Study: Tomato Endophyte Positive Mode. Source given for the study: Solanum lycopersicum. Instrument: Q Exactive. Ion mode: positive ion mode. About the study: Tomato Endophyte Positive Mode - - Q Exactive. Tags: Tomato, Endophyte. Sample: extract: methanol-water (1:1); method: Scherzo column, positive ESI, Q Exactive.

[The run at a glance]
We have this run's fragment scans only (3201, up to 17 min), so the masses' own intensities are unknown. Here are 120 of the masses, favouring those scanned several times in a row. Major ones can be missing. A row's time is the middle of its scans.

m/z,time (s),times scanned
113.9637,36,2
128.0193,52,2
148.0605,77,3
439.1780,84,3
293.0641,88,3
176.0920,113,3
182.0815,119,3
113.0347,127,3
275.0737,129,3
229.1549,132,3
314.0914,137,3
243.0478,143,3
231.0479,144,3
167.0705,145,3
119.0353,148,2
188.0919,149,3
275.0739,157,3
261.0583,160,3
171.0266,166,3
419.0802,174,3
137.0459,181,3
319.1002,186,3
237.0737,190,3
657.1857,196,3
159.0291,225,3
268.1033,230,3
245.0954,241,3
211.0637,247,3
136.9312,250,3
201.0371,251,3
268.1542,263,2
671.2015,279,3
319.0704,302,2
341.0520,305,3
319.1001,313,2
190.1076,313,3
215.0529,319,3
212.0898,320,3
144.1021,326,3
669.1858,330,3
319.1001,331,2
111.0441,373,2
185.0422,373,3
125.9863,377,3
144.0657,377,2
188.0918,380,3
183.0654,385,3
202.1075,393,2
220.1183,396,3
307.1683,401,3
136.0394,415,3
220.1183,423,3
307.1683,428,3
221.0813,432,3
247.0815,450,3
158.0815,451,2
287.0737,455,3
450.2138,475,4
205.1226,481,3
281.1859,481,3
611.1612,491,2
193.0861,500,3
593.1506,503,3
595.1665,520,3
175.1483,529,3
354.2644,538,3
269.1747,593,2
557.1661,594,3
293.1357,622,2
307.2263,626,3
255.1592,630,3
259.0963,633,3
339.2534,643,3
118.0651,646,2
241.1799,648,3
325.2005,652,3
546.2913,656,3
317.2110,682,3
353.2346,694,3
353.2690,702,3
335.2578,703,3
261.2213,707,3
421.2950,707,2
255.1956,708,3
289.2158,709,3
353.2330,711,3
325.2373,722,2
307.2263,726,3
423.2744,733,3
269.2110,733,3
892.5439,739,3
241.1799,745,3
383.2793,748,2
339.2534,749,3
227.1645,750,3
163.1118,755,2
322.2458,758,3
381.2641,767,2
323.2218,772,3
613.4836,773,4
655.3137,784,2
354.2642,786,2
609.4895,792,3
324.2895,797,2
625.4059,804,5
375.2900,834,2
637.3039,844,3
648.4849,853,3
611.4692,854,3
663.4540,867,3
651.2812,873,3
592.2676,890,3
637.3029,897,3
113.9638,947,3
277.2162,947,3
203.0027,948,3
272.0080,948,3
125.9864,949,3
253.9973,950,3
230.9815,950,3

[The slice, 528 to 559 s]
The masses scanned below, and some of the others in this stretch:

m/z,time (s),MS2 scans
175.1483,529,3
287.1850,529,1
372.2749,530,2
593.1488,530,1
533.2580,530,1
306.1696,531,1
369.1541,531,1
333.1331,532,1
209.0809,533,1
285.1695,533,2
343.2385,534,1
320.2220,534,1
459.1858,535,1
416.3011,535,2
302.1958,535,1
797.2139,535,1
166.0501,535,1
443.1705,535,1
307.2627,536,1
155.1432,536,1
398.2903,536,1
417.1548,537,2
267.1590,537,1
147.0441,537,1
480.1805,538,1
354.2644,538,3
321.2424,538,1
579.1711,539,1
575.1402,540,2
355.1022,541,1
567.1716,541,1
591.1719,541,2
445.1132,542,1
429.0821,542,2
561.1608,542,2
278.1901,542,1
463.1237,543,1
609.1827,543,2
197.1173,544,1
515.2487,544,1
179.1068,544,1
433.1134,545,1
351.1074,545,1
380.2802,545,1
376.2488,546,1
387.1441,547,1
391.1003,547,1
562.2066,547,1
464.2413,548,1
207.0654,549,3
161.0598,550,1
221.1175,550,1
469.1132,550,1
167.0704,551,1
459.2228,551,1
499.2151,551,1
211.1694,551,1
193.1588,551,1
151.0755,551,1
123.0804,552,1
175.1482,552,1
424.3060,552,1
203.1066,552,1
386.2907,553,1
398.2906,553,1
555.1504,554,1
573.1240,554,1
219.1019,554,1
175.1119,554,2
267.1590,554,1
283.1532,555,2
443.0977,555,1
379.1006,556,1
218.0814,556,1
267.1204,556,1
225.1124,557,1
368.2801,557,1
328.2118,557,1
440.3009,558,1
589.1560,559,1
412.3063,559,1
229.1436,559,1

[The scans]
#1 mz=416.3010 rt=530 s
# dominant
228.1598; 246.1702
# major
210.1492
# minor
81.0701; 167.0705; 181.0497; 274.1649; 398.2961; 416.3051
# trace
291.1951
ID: C22H42NO6+; most likely C22H41NO6 as [M+H]+. No structure assigned. (p = 0.77).
Peaks:
416.3051 precursor
274.1649 C13H24NO5+
246.1702 C12H24NO4+
228.1598 C12H22NO3+
210.1492 C12H20NO2+
181.0497 C9H9O4+
167.0705 C9H11O3+
81.0701 C6H9+

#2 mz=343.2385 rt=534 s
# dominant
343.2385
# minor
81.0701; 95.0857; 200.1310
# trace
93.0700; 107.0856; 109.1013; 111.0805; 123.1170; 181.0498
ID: Tentative composition C21H31N2O2+. Another ion of the same compound would help confirm this. (p = 0.66).
Peaks:
343.2385 precursor
200.1310 C13H16N2+•
123.1170 C9H15+
111.0805 C7H11O+
109.1013 C8H13+
107.0856 C8H11+
95.0857 C7H11+
93.0700 C7H9+
81.0701 C6H9+

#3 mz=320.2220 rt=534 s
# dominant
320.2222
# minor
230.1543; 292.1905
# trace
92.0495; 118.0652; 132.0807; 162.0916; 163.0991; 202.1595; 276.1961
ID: The ion is C19H30NO3+. (p = 1.00).
Peaks:
320.2222 precursor
292.1905 C17H26NO3+ loss of C2H4
276.1961 C17H26NO2+ loss of C2H4O
230.1543 C15H20NO+ loss of C4H10O2
202.1595 C14H20N+
163.0991 C10H13NO+•
162.0916 C10H12NO+
132.0807 C9H10N+
118.0652 C8H8N+
92.0495 C6H6N+

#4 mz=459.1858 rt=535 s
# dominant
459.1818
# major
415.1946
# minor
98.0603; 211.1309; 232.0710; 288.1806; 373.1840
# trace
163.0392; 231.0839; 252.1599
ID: C19H32NaO11+; most likely C19H32O11 as [M+Na]+. No structure assigned. (p = 0.80).
Peaks:
459.1818 precursor
415.1946 C18H32NaO9+ loss of CO2
373.1840 C16H30NaO8+ loss of C3H2O3
231.0839 C8H16NaO6+
211.1309 C10H20NaO3+
163.0392 C9H7O3+

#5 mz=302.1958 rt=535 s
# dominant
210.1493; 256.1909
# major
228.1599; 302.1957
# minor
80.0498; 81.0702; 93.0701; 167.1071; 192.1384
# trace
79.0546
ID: C15H28NO5+; most likely C15H27NO5 as [M+H]+. No structure assigned. (p = 0.97).
Peaks:
302.1957 precursor
256.1909 C14H26NO3+ loss of CH2O2
228.1599 C12H22NO3+ loss of C3H6O2
210.1493 C12H20NO2+ loss of C3H8O3
192.1384 C12H18NO+
167.1071 C10H15O2+
93.0701 C7H9+
81.0702 C6H9+
80.0498 C5H6N+
79.0546 C6H7+

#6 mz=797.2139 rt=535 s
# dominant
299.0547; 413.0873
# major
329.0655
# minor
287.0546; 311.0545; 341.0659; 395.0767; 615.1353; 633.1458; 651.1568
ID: C35H41O21+; most likely C35H40O21 as [M+H]+. No structure assigned. (p = 0.96).
Peaks:
651.1568 C29H31O17+
633.1458 C29H29O16+
615.1353 C29H27O15+
413.0873 C21H17O9+
395.0767 C21H15O8+
341.0659 C18H13O7+
329.0655 C17H13O7+
311.0545 C17H11O6+
299.0547 C16H11O6+
287.0546 C15H11O6+

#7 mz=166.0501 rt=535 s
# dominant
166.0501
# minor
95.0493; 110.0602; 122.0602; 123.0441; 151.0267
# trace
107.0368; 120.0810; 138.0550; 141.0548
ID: [M+H]+ of Coixol (C8H7NO3); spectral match. c1c(OC)ccc2[nH]c(=O)oc12 Stereochemistry is not determined. Class: Benzoxazoles.
Peaks:
166.0501 precursor
151.0267 C7H5NO3+•
138.0550 C7H8NO2+ loss of CO
123.0441 C7H7O2+ loss of HNCO
122.0602 C7H8NO+ loss of CO2
110.0602 C6H8NO+ loss of C2O2
95.0493 C6H7O+ loss of C2HNO2

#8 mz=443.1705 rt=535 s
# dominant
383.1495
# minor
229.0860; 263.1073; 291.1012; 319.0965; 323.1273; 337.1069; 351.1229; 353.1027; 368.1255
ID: C24H27O8+; most likely C24H26O8 as [M+H]+. No structure assigned. (p = 0.71).
Peaks:
383.1495 C22H23O6+ loss of C2H4O2
368.1255 C21H20O6+•
353.1027 C20H17O6+ loss of C4H10O2
351.1229 C21H19O5+ loss of C3H8O3
337.1069 C20H17O5+
323.1273 C20H19O4+
291.1012 C19H15O3+
263.1073 C18H15O2+
229.0860 C14H13O3+

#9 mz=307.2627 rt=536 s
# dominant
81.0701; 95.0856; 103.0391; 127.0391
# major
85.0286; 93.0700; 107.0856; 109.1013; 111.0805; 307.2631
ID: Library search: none. No confident formula. Small ions: 111.0805 C7H11O+, 109.1013 C8H13+, 107.0856 C8H11+, 103.0391 C4H7O3+, 95.0856 C7H11+, 93.0700 C7H9+, 85.0286 C4H5O2+, 81.0701 C6H9+.

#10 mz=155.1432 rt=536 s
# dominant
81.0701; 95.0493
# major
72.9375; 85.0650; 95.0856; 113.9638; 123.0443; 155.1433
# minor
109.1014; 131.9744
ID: The ion is C10H19O+. (p = 1.00).
Candidates for C10H18O [M+H]+, with the chance of each:
Eucalyptol, CC12CCC(CC1)C(C)(C)O2 (0.22)
1,4-Cineole, CC(C)C12CCC(C)(CC1)O2 (0.14)
4-Thujanol, CC(C)C12CCC(C)(O)C1C2 (0.08)
menthone, CC1CCC(C(C)C)C(=O)C1 (0.04)
beta-Terpineol, C=C(C)C1CCC(C)(O)CC1 (0.03)
none of these (0.49)
Peaks:
155.1433 precursor
109.1014 C8H13+ loss of C2H6O
95.0856 C7H11+ loss of C3H8O
85.0650 C5H9O+ loss of C5H10
81.0701 C6H9+ loss of C4H10O

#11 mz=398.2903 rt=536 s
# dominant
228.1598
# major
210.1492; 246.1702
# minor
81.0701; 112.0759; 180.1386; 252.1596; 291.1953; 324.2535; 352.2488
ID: Appears at about the same time as scan 1, and together they fit one molecule, C22H41NO6, as [M+H]+ there and [M+H-H2O]+ here. The ion is then C22H40NO5+.
Peaks:
352.2488 C20H34NO4+ loss of C2H6O
324.2535 C19H34NO3+ loss of C3H6O2
252.1596 C14H22NO3+
246.1702 C12H24NO4+
228.1598 C12H22NO3+
210.1492 C12H20NO2+
180.1386 C11H18NO+
112.0759 C6H10NO+
81.0701 C6H9+

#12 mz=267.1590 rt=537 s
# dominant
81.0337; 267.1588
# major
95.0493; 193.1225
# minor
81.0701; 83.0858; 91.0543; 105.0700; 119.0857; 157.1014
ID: The ion is C15H23O4+. (p = 0.99).
Peaks:
267.1588 precursor
193.1225 C12H17O2+ loss of C3H6O2
157.1014 C12H13+
119.0857 C9H11+
105.0700 C8H9+
95.0493 C6H7O+
91.0543 C7H7+
83.0858 C6H11+
81.0701 C6H9+
81.0337 C5H5O+

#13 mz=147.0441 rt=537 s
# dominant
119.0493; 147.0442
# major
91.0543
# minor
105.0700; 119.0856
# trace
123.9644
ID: The ion is C9H7O2+. May be an in-source fragment. (p = 1.00).
Peaks:
147.0442 precursor
119.0493 C8H7O+ loss of CO
91.0543 C7H7+ loss of C2O2

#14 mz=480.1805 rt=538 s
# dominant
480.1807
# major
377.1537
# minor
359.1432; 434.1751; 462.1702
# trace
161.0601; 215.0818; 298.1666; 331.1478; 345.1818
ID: C22H30N3O7S+; most likely C22H29N3O7S as [M+H]+. No structure assigned. A better scan would help confirm this. (p = 0.73).
Peaks:
480.1807 precursor
462.1702 C22H28N3O6S+ loss of H2O
434.1751 C21H28N3O5S+ loss of CH2O2
377.1537 C19H25N2O4S+
359.1432 C19H23N2O3S+
345.1818 C19H25N2O4+
331.1478 C18H23N2O2S+

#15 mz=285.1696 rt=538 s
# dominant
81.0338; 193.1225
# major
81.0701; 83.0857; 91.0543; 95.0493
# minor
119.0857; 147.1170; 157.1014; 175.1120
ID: The ion is C15H25O5+. (p = 1.00).
Peaks:
193.1225 C12H17O2+ loss of C3H8O3
175.1120 C12H15O+
157.1014 C12H13+
147.1170 C11H15+
119.0857 C9H11+
95.0493 C6H7O+
91.0543 C7H7+
83.0857 C6H11+
81.0701 C6H9+
81.0338 C5H5O+

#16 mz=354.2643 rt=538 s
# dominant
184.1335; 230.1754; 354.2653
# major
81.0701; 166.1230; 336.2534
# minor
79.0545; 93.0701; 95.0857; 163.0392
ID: The ion is C20H36NO4+. (p = 1.00).
Peaks:
354.2653 precursor
336.2534 C20H34NO3+ loss of H2O
230.1754 C12H24NO3+
184.1335 C10H18NO2+
166.1230 C10H16NO+
163.0392 C9H7O3+
95.0857 C7H11+
93.0701 C7H9+
81.0701 C6H9+
79.0545 C6H7+

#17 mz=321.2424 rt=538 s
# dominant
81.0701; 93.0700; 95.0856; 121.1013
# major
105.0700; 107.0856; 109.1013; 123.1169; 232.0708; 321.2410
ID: The ion is C20H33O3+. (p = 1.00).
Peaks:
321.2410 precursor
123.1169 C9H15+
109.1013 C8H13+
107.0856 C8H11+
105.0700 C8H9+
95.0856 C7H11+
93.0700 C7H9+
81.0701 C6H9+

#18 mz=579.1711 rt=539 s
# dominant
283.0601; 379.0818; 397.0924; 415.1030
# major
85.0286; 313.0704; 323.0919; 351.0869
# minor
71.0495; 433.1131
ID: Tentatively isovitexin 2''-O-rhamnoside, CC1OC(OC2C(c3c(O)cc4oc(-c5ccc(O)cc5)cc(=O)c4c3O)OC(CO)C(O)C2O)C(O)C(O)C1O or a related isomer (C27H30O14, [M+H]+). (p = 0.68).
Peaks:
433.1131 C21H21O10+
415.1030 C21H19O9+
397.0924 C21H17O8+
351.0869 C20H15O6+
323.0919 C19H15O5+
313.0704 C17H13O6+
283.0601 C16H11O5+
85.0286 C4H5O2+
71.0495 C4H7O+

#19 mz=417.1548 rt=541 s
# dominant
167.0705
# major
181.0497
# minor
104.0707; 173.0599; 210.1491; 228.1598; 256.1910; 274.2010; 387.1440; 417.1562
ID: The ion is C22H25O8+. (p = 0.98). Class: Furanoid lignans.
Peaks:
417.1562 precursor
387.1440 C21H23O7+ loss of CH2O
181.0497 C9H9O4+
173.0599 C11H9O2+
167.0705 C9H11O3+

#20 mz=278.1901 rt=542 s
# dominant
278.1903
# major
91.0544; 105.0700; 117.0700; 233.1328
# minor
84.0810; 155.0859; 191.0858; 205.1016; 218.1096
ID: Putatively Amitriptyline (C20H23N, [M+H]+): C1Cc2ccccc2C(=CCCN(C)C)c2ccccc21. Belongs to Dibenzocycloheptenes.
Peaks:
278.1903 precursor
233.1328 C18H17+ loss of C2H7N
218.1096 C17H14+•
205.1016 C16H13+ loss of C4H11N
191.0858 C15H11+ loss of C5H13N
155.0859 C12H11+
117.0700 C9H9+
105.0700 C8H9+
91.0544 C7H7+ benzyl/tropylium
84.0810 C5H10N+

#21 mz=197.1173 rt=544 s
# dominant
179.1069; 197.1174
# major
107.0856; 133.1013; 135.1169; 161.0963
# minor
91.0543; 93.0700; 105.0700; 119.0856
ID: Putatively Loliolide (C11H16O3, [M+H]+): CC1(C)CC(O)CC2(C)OC(=O)C=C12 Regioisomers cannot be ruled out by MS2.
Peaks:
197.1174 precursor
179.1069 C11H15O2+ loss of H2O
161.0963 C11H13O+ loss of 2 H2O
135.1169 C10H15+ loss of CH2O3
133.1013 C10H13+ loss of CH2O2 + H2O
119.0856 C9H11+ loss of C2H6O3
107.0856 C8H11+ loss of C3H6O3
105.0700 C8H9+ loss of C3H8O3
93.0700 C7H9+
91.0543 C7H7+

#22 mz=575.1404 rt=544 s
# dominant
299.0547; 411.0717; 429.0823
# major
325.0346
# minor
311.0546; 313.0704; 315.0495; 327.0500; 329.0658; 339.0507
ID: C27H27O14+; most likely C27H26O14 as [M+H]+. No structure assigned. (p = 0.98).
Peaks:
429.0823 C21H17O10+
411.0717 C21H15O9+
339.0507 C18H11O7+
329.0658 C17H13O7+
327.0500 C17H11O7+
325.0346 C17H9O7+
315.0495 C16H11O7+
313.0704 C17H13O6+
311.0546 C17H11O6+
299.0547 C16H11O6+

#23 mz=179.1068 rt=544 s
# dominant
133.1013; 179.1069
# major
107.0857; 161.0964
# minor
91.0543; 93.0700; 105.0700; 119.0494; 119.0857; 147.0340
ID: Appears at about the same time as scan 21, and together they fit one molecule, C11H16O3, as [M+H]+ there and [M+H-H2O]+ here. The ion is then C11H15O2+.
Peaks:
179.1069 precursor
161.0964 C11H13O+ loss of H2O
133.1013 C10H13+ loss of CH2O2
119.0857 C9H11+ loss of C2H4O2
119.0494 C8H7O+ loss of C3H8O
107.0857 C8H11+ loss of C3H4O2
105.0700 C8H9+ loss of C3H6O2
93.0700 C7H9+ loss of C4H6O2
91.0543 C7H7+ loss of C4H8O2

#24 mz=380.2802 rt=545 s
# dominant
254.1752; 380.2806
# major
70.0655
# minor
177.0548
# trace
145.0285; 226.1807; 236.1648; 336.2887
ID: The ion is C22H38NO4+. A better scan would help confirm this. (p = 0.90).
Peaks:
380.2806 precursor
254.1752 C14H24NO3+
236.1648 C14H22NO2+
177.0548 C10H9O3+
145.0285 C9H5O2+
70.0655 C4H8N+

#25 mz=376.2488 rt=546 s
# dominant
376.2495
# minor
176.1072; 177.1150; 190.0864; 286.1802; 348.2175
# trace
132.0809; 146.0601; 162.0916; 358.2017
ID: C22H34NO4+; most likely C22H33NO4 as [M+H]+. No structure assigned. A better scan would help confirm this. (p = 0.74).
Peaks:
376.2495 precursor
348.2175 C20H30NO4+ loss of C2H4
286.1802 C18H24NO2+ loss of C4H10O2
190.0864 C11H12NO2+
176.1072 C11H14NO+
162.0916 C10H12NO+
146.0601 C9H8NO+
132.0809 C9H10N+

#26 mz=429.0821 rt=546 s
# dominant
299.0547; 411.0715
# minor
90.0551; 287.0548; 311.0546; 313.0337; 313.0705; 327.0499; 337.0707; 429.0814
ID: The ion is C21H17O10+. (p = 1.00). Class: Flavonoids.
Peaks:
429.0814 precursor
411.0715 C21H15O9+ loss of H2O
337.0707 C19H13O6+ loss of C2H4O4
327.0499 C17H11O7+
313.0705 C17H13O6+
313.0337 C16H9O7+
311.0546 C17H11O6+
299.0547 C16H11O6+
287.0548 C15H11O6+

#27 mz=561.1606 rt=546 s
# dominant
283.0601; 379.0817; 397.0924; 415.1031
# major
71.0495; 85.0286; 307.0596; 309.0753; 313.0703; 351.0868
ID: Elutes with scan 18, and the two masses fit one molecule, C27H30O14, as [M+H]+ there and [M+H-H2O]+ here. Going by this scan only: Likely cassiaoccidentalin A, CC1OC(c2c(O)cc3oc(-c4ccc(O)cc4)cc(=O)c3c2O)C(OC2OC(C)C(O)C(O)C2O)C(=O)C1O or a close isomer (C27H28O13, [M+H]+). (p = 0.89). Class: Flavonoids.
Candidates for C27H28O13 [M+H]+, with the chance of each:
cassiaoccidentalin A, CC1OC(c2c(O)cc3oc(-c4ccc(O)cc4)cc(=O)c3c2O)C(OC2OC(C)C(O)C(O)C2O)C(=O)C1O (0.16)
CC1OC(c2c(O)cc(O)c3c(=O)cc(-c4ccc(O)cc4)oc23)C(OC2OC(C)C(O)C(O)C2O)C(=O)C1O (0.04)
none of these (0.80)
Peaks:
415.1031 C21H19O9+
397.0924 C21H17O8+
379.0817 C21H15O7+
351.0868 C20H15O6+
313.0703 C17H13O6+
309.0753 C18H13O5+
307.0596 C18H11O5+
283.0601 C16H11O5+
85.0286 C4H5O2+
71.0495 C4H7O+

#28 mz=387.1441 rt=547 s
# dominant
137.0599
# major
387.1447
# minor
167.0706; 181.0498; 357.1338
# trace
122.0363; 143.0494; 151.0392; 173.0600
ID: The ion is C21H23O7+. (p = 1.00).
Peaks:
387.1447 precursor
357.1338 C20H21O6+ loss of CH2O
181.0498 C9H9O4+
173.0600 C11H9O2+
167.0706 C9H11O3+
151.0392 C8H7O3+
137.0599 C8H9O2+

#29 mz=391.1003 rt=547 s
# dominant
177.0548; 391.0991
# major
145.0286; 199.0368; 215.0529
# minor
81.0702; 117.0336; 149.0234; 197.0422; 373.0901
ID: C17H20O9, [M+Na]+: 3-O-Feruloylquinic acid or an isomer (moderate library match). COc1cc(C=CC(=O)OC2CC(O)(C(=O)O)CC(O)C2O)ccc1O Could also be 4-Feruloylquinic acid (COc1cc(C=CC(=O)OC2C(O)CC(O)(C(=O)O)CC2O)ccc1O).
Peaks:
391.0991 precursor
373.0901 C17H18NaO8+ loss of H2O
215.0529 C7H12NaO6+
199.0368 C10H8NaO3+
197.0422 C7H10NaO5+
177.0548 C10H9O3+
149.0234 C8H5O3+
145.0286 C9H5O2+
81.0702 C6H9+

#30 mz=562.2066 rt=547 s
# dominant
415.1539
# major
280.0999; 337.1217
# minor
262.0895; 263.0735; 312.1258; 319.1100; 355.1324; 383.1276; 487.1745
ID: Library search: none. No confident formula. Neutral losses: C2H5NO2 to 487.1745.

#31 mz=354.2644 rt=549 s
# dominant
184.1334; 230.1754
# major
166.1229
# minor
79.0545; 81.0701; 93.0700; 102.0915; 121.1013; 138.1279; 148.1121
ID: The ion is C20H36NO4+. (p = 0.99).
Peaks:
230.1754 C12H24NO3+
184.1334 C10H18NO2+
166.1229 C10H16NO+
148.1121 C10H14N+
138.1279 C9H16N+
102.0915 C5H12NO+
93.0700 C7H9+
81.0701 C6H9+
79.0545 C6H7+

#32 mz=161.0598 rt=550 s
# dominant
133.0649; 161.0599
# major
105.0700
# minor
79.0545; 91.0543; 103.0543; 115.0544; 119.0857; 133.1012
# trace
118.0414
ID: The ion is C10H9O2+. (p = 1.00).
Peaks:
161.0599 precursor
133.0649 C9H9O+ loss of CO
115.0544 C9H7+ loss of CH2O2
105.0700 C8H9+ loss of C2O2
103.0543 C8H7+ loss of C2H2O2
91.0543 C7H7+ loss of C3H2O2
79.0545 C6H7+ loss of C4H2O2

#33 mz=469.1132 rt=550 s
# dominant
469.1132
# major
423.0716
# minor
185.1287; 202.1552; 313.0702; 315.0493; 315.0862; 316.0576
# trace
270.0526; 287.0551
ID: C24H21O10+; most likely C24H20O10 as [M+H]+. No structure assigned. (p = 0.82).
Peaks:
469.1132 precursor
423.0716 C22H15O9+ loss of C2H6O
316.0576 C16H12O7+•
315.0862 C17H15O6+
315.0493 C16H11O7+
313.0702 C17H13O6+
287.0551 C15H11O6+
270.0526 C15H10O5+•

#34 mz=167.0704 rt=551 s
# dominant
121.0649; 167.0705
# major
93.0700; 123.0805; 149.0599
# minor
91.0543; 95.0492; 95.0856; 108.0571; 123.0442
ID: The ion is C9H11O3+. (p = 1.00).
Peaks:
167.0705 precursor
149.0599 C9H9O2+ loss of H2O
123.0805 C8H11O+ loss of CO2
123.0442 C7H7O2+ loss of C2H4O
121.0649 C8H9O+ loss of CH2O2
108.0571 C7H8O+•
95.0856 C7H11+ loss of C2O3
95.0492 C6H7O+ loss of C3H4O2
93.0700 C7H9+ loss of C2H2O3
91.0543 C7H7+ loss of C2H4O3

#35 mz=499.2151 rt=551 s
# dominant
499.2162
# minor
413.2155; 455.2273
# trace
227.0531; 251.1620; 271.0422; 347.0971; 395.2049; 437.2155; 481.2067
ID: C22H36NaO11+; most likely C22H36O11 as [M+Na]+. No structure assigned. (p = 0.97).
Peaks:
499.2162 precursor
455.2273 C21H36NaO9+ loss of CO2
437.2155 C21H34NaO8+ loss of CH2O3
413.2155 C19H34NaO8+ loss of C3H2O3
395.2049 C19H32NaO7+
347.0971 C14H19O10+
271.0422 C9H12NaO8+
251.1620 C13H24NaO3+
227.0531 C8H12NaO6+

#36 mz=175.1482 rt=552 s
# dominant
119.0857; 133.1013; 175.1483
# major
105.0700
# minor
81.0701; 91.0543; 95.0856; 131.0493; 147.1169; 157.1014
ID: The ion is C13H19+. (p = 1.00).
Candidates for C13H20O [M+H-H2O]+, with the chance of each:
2,5,5-trimethyl-1,3,6,7-tetrahydronaphthalen-2-ol, CC1(O)CC=C2C(=CCCC2(C)C)C1 (0.12)
CC1=CC2=CC(O)CC(C)(C)C2CC1 (in silico) (0.03)
none of these (0.85)
Peaks:
175.1483 precursor
147.1169 C11H15+ loss of C2H4
133.1013 C10H13+ loss of C3H6
119.0857 C9H11+ loss of C4H8
105.0700 C8H9+ loss of C5H10
95.0856 C7H11+ loss of C6H8
91.0543 C7H7+ loss of C6H12
81.0701 C6H9+ loss of C7H10

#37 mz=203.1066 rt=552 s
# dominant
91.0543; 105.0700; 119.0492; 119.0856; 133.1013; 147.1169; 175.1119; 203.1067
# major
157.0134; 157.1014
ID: The ion is C13H15O2+. (p = 1.00).
Peaks:
203.1067 precursor
175.1119 C12H15O+ loss of CO
157.1014 C12H13+ loss of CH2O2
147.1169 C11H15+ loss of C2O2
133.1013 C10H13+ loss of C3H2O2
119.0856 C9H11+ loss of C4H4O2
119.0492 C8H7O+ loss of C5H8O
105.0700 C8H9+ loss of C5H6O2
91.0543 C7H7+

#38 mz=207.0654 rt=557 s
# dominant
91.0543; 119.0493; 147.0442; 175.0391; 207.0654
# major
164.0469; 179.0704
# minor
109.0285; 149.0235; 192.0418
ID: The ion is C11H11O4+. (p = 1.00). Class: Cinnamic acids and derivatives.
Peaks:
207.0654 precursor
192.0418 C10H8O4+•
179.0704 C10H11O3+ loss of CO
175.0391 C10H7O3+ loss of CH4O
164.0469 C9H8O3+•
149.0235 C8H5O3+ loss of C3H6O
147.0442 C9H7O2+ loss of C2H4O2
119.0493 C8H7O+ loss of C3H4O3
109.0285 C6H5O2+ loss of C5H6O2
91.0543 C7H7+

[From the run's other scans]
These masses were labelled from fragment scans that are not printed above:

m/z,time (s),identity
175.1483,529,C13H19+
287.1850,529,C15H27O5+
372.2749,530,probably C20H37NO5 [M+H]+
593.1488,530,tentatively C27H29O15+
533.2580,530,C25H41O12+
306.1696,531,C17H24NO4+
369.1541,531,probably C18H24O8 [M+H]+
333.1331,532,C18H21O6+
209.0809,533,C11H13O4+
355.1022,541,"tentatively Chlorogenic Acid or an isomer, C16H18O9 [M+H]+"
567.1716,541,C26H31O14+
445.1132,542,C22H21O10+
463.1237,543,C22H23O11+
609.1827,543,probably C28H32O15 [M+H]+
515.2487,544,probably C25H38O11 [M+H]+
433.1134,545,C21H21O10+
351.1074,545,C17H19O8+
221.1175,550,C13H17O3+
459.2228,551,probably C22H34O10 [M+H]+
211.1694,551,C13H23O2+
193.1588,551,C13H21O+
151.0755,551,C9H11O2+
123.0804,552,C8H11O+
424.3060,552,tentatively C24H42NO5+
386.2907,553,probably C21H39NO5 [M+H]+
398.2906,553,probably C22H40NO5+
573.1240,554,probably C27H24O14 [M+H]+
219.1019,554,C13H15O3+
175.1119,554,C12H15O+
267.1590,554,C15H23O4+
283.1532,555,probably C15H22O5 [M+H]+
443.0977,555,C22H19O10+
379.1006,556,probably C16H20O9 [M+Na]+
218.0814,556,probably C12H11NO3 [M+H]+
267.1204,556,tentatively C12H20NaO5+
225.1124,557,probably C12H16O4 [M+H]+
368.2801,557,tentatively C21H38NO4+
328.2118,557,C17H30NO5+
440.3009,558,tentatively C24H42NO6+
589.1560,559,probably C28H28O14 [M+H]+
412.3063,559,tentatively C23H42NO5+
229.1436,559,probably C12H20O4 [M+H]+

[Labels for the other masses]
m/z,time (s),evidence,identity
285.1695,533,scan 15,C15H25O5+
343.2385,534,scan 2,tentatively C21H31N2O2+
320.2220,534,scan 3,C19H30NO3+
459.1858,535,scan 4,probably C19H32O11 [M+Na]+
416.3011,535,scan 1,probably C22H41NO6 [M+H]+
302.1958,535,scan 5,probably C15H27NO5 [M+H]+
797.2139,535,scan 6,probably C35H40O21 [M+H]+
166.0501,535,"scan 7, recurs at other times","putatively Coixol, C8H7NO3 [M+H]+ (perhaps background, or a peak's tail)"
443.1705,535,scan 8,probably C24H26O8 [M+H]+
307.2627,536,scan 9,unassigned
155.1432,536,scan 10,C10H19O+
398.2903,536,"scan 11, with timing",probably [M+H-H2O]+ of the molecule that gives 416.3011 (C22H41NO6)
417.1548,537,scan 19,C22H25O8+
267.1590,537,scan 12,C15H23O4+
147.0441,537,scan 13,C9H7O2+
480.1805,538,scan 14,probably C22H29N3O7S [M+H]+
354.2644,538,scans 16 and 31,C20H36NO4+
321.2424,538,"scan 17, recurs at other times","C20H33O3+ (perhaps background, or a peak's tail)"
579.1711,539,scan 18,"tentatively isovitexin 2''-O-rhamnoside or an isomer, C27H30O14 [M+H]+"
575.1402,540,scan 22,probably C27H26O14 [M+H]+
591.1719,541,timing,probably [M+H-H2O]+ of the molecule that gives 609.1827 (C28H32O15)
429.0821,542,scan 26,C21H17O10+
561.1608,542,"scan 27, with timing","likely cassiaoccidentalin A or an isomer, C27H28O13 [M+H]+, though it may just be [M+H-H2O]+ of the molecule that gives 579.1711 (tentatively isovitexin 2''-O-rhamnoside or an isomer)"
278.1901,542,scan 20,"putatively Amitriptyline, C20H23N [M+H]+"
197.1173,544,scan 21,"putatively Loliolide, C11H16O3 [M+H]+"
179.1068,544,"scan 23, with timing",probably [M+H-H2O]+ of the molecule that gives 197.1173 (putatively Loliolide)
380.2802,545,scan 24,probably C22H38NO4+
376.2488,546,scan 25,probably C22H33NO4 [M+H]+
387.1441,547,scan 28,C21H23O7+
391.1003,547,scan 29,"tentatively 3-O-Feruloylquinic acid or an isomer, C17H20O9 [M+Na]+"
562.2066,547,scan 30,unassigned
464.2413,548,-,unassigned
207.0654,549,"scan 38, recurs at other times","C11H11O4+ (perhaps background, or a peak's tail)"
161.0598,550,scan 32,C10H9O2+
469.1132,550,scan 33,probably C24H20O10 [M+H]+
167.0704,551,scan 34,C9H11O3+
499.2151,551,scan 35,probably C22H36O11 [M+Na]+
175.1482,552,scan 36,C13H19+
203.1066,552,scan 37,C13H15O2+
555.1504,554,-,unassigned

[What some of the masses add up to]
- At 535 s, 2 masses probably come from one molecule, C22H41NO6: 416.3011 [M+H]+ and 398.2903 [M+H-H2O]+.
- At 543 s, 2 masses probably come from one molecule, C28H32O15: 609.1827 [M+H]+ and 591.1719 [M+H-H2O]+.
- At 544 s, 2 masses probably come from one molecule, putatively Loliolide (C11H16O3): 197.1173 [M+H]+ and 179.1068 [M+H-H2O]+.